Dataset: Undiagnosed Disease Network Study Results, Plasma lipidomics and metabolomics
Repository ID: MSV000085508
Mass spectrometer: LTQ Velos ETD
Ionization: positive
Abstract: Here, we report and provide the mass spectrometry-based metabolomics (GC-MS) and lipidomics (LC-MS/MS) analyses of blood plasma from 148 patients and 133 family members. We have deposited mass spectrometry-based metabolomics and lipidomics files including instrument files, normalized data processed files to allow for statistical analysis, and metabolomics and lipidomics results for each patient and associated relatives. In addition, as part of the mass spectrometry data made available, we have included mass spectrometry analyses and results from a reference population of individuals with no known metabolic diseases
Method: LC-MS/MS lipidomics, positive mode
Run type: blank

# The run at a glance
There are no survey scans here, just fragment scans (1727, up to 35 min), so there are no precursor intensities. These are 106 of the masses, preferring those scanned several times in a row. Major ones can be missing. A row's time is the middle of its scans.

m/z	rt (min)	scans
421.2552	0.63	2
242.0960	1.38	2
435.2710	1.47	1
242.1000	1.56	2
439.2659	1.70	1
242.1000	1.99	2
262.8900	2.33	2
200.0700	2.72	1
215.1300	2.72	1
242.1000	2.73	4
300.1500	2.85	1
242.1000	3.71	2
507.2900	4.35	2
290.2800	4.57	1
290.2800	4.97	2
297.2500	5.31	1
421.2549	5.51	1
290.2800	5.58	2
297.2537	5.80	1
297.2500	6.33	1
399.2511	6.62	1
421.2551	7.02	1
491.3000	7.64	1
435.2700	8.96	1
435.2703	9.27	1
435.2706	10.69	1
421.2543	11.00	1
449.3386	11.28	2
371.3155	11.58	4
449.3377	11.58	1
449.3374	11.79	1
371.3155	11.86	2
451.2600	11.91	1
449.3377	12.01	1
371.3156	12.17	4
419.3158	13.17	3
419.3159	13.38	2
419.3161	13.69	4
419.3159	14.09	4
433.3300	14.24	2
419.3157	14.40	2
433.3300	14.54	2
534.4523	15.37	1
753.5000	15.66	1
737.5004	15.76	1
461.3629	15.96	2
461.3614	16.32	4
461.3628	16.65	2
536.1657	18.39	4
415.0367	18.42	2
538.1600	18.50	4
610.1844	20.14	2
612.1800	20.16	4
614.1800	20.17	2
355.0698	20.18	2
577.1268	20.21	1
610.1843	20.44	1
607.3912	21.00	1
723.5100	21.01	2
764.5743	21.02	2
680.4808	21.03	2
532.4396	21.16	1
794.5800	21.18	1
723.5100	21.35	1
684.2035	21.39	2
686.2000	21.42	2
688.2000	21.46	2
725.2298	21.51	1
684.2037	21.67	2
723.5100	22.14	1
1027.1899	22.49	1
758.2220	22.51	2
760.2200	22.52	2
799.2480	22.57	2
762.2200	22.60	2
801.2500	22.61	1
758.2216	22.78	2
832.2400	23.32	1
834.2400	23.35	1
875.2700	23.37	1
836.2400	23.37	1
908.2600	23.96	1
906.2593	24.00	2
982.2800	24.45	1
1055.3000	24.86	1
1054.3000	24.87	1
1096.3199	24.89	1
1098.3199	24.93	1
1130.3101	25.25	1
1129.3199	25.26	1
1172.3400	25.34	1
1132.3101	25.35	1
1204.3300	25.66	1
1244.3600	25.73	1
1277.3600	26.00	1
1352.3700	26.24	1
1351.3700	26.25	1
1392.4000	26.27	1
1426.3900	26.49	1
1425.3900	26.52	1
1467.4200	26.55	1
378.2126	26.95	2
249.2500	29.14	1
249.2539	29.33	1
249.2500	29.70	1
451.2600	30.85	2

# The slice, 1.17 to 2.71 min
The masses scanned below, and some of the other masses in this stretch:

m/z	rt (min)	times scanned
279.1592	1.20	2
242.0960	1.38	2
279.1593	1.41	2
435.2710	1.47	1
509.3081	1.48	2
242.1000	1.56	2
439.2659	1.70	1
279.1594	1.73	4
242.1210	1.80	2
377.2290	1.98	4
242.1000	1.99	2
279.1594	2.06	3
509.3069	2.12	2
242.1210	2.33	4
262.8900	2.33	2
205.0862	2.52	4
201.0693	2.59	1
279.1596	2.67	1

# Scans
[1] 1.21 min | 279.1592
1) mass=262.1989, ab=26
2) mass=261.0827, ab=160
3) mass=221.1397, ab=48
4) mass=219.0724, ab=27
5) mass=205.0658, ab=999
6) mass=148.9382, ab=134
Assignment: Tentative composition C16H23O4+. A better scan would help confirm this. Much of the strong signal is not assigned to this ion.

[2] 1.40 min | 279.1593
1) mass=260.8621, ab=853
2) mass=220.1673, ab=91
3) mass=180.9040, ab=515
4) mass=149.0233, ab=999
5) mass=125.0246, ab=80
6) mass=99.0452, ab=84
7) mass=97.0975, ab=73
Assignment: Ion formula C16H23O4+; adduct and structure open. A better scan would help confirm this.

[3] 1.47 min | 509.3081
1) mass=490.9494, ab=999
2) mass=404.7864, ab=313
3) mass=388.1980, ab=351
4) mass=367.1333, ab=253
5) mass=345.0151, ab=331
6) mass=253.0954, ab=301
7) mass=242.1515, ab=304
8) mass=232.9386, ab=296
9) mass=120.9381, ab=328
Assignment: Tentative composition C24H41N6O6+. This ion alone may not settle the call.

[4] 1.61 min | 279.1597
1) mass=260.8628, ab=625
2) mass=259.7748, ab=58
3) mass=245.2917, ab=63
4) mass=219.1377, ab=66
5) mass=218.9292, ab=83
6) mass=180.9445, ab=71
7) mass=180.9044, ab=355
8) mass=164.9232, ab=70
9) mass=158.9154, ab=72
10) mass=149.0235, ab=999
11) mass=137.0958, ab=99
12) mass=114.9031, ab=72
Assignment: Likely formula C16H22O4 ([M+H]+, ion C16H23O4+). Class: Benzene and substituted derivatives.
Peak assignments:
137.0958 C9H13O+
149.0235 C8H5O3+
219.1377 C14H19O2+

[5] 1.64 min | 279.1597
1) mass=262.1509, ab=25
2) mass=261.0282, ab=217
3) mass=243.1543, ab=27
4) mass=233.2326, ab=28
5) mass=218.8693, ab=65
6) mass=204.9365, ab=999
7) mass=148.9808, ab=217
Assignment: Tentative composition C16H23O4+. A better scan would help confirm this. Much of the strong signal is not assigned to this ion.

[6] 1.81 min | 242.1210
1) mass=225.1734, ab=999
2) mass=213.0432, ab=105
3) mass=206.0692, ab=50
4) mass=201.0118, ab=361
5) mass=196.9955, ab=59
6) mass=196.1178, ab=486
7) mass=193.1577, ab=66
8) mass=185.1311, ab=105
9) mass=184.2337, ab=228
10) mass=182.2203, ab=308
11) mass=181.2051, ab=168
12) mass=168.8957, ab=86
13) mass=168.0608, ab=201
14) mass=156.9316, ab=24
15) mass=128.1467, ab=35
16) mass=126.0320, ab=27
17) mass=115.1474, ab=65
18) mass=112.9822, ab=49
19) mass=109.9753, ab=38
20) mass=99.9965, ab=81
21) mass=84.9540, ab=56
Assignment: Tentative composition C12H20NO2S+. A better scan would help confirm this. Much of the strong signal is not assigned to this ion.

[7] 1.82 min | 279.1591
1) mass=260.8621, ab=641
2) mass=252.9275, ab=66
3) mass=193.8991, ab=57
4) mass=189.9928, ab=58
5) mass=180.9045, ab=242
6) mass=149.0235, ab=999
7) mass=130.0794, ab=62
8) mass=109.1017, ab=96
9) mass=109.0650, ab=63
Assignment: Likely formula C16H22O4 ([M+H]+, ion C16H23O4+). Class: Benzene and substituted derivatives.
Peak assignments:
109.0650 C7H9O+
109.1017 C8H13+
149.0235 C8H5O3+

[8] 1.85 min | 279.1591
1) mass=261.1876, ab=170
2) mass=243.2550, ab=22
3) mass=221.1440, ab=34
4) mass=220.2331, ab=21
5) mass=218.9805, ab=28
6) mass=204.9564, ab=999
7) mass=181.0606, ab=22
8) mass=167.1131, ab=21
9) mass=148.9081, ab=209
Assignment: Ion formula C16H23O4+; adduct and structure open. A better scan would help confirm this. Much of the strong signal is not assigned to this ion.

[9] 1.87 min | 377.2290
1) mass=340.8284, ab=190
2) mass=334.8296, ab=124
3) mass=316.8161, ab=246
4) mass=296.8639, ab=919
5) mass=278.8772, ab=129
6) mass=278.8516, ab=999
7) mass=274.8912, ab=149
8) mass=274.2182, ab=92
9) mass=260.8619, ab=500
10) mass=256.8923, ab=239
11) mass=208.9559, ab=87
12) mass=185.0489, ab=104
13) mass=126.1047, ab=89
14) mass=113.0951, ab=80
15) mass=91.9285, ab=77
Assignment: Tentative composition C22H33O5+. A better scan would help confirm this. Much of the strong signal is not assigned to this ion.

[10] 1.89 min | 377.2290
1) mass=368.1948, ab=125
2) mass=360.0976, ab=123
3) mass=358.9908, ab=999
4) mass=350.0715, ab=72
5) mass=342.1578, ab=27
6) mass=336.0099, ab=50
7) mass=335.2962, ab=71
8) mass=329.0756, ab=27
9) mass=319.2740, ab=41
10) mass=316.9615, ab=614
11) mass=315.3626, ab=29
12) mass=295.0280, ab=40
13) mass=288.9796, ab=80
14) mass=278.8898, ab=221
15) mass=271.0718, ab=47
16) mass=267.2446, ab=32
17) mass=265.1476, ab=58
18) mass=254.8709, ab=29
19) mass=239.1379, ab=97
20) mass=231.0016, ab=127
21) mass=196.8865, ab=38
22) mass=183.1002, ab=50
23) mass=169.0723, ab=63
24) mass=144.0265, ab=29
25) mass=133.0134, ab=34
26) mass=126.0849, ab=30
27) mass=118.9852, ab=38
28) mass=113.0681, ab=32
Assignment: Tentative composition C22H33O5+. A better scan would help confirm this. Much of the strong signal is not assigned to this ion.

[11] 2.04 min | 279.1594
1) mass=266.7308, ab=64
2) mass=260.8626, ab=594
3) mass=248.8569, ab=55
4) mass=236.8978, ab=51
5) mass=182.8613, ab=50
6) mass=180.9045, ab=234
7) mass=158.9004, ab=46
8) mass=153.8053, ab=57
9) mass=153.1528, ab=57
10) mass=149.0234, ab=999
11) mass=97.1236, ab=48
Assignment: Tentative composition C16H23O4+. Class: Benzene and substituted derivatives. A better scan would help confirm this.
Possible structures for C16H22O4 [M+H]+ (probability):
Dibutyl phthalate, CCCCOC(=O)c1ccccc1C(=O)OCCCC, p=22%
Diisobutyl phthalate, CC(C)COC(=O)c1ccccc1C(=O)OCC(C)C, p=5%
Octyl hydrogen phthalate, CCCCCCCCOC(=O)c1ccccc1C(=O)O, p=5%
other, p=68%
Peak assignments:
149.0234 C8H5O3+

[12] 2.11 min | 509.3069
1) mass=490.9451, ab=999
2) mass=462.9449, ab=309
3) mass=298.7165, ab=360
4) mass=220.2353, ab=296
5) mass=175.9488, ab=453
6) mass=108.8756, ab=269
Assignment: Tentative composition C23H45N2O10+. This ion alone may not settle the call.

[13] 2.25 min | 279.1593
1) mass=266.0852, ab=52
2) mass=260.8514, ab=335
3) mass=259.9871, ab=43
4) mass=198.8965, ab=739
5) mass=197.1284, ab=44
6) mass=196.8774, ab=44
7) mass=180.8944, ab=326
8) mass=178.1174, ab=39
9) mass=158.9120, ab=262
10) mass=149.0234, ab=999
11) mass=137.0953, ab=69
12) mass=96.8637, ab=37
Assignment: Ion formula C16H23O4+; adduct and structure open. A better scan would help confirm this.

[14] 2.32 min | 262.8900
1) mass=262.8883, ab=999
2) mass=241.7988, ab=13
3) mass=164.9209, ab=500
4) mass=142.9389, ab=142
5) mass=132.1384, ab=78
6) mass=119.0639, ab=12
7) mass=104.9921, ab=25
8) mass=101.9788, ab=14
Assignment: Likely inorganic or metal-containing ion.

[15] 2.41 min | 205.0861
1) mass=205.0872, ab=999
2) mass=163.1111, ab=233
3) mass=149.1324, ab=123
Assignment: Tentative composition C12H13O3+. A better scan would help confirm this.

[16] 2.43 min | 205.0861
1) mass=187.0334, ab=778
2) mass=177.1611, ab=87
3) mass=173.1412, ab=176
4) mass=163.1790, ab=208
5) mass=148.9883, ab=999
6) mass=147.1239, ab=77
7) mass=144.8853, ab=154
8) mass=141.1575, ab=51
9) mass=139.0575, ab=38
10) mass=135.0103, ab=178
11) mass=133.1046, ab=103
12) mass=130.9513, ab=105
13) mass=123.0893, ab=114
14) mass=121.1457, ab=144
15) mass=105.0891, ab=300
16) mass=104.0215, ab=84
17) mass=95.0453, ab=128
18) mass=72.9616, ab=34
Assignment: Tentative composition C12H13O3+. Possibly formed in the source. Much of the strong signal is not assigned to this ion.

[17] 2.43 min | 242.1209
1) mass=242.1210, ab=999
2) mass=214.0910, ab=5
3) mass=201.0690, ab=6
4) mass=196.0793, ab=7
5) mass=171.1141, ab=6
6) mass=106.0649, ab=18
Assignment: Tentative composition C12H20NO2S+. This spectrum alone may not be enough to confirm it.
Peak assignments:
106.0649 C7H8N+
196.0793 C10H14NOS+
214.0910 C10H16NO2S+
242.1210 precursor

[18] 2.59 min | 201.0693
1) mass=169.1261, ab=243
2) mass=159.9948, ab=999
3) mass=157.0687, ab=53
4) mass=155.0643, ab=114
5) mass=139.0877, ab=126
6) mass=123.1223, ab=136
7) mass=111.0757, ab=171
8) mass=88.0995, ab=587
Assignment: Mass differences fit CH2O2 to 155.0643. By mass alone: 139.0877 C7H11N2O+. No confident formula. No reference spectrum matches.

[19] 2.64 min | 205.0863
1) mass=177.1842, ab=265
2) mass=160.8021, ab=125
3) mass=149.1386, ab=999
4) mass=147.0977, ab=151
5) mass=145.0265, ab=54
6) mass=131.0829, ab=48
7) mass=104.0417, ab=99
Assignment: Likely inorganic or metal-containing ion. A better scan would help confirm this.

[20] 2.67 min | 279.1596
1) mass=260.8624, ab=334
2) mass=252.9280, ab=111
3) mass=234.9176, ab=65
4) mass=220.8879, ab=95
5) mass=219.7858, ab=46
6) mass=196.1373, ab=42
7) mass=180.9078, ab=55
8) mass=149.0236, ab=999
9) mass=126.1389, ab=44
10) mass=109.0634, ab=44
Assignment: Likely formula C16H22O4 ([M+H]+, ion C16H23O4+). A better scan would help confirm this.
Possible structures for C16H22O4 [M+H]+ (probability):
Dibutyl phthalate, CCCCOC(=O)c1ccccc1C(=O)OCCCC, p=21%
Diisobutyl phthalate, CC(C)COC(=O)c1ccccc1C(=O)OCC(C)C, p=5%
Octyl hydrogen phthalate, CCCCCCCCOC(=O)c1ccccc1C(=O)O, p=5%
other, p=69%
Peak assignments:
149.0236 C8H5O3+

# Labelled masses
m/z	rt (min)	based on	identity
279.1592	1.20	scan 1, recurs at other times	tentatively C16H23O4+ (the spectrum may be mixed) (perhaps background, or a peak's tail)
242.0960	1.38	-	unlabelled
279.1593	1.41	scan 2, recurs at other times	probably C16H23O4+ (perhaps background, or a peak's tail)
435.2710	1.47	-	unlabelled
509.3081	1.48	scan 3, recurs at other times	tentatively C24H41N6O6+ (perhaps background, or a peak's tail)
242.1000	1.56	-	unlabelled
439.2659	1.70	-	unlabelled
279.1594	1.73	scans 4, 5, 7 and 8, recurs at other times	probably C16H22O4 [M+H]+ (perhaps background, or a peak's tail)
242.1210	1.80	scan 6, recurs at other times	tentatively C12H20NO2S+ (the spectrum may be mixed) (perhaps background, or a peak's tail)
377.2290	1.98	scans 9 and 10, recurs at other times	tentatively C22H33O5+ (the spectrum may be mixed) (perhaps background, or a peak's tail)
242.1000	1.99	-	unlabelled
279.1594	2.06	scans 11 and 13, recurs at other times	tentatively C16H23O4+ (perhaps background, or a peak's tail)
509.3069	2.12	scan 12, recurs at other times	tentatively C23H45N2O10+ (perhaps background, or a peak's tail)
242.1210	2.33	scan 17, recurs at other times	tentatively C12H20NO2S+ (perhaps background, or a peak's tail)
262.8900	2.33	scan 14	probably an inorganic or metal-containing ion
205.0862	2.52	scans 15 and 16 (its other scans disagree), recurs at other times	tentatively C12H13O3+ (perhaps background, or a peak's tail)
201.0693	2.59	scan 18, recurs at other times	unlabelled (perhaps background, or a peak's tail)
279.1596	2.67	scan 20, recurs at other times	probably C16H22O4 [M+H]+ (perhaps background, or a peak's tail)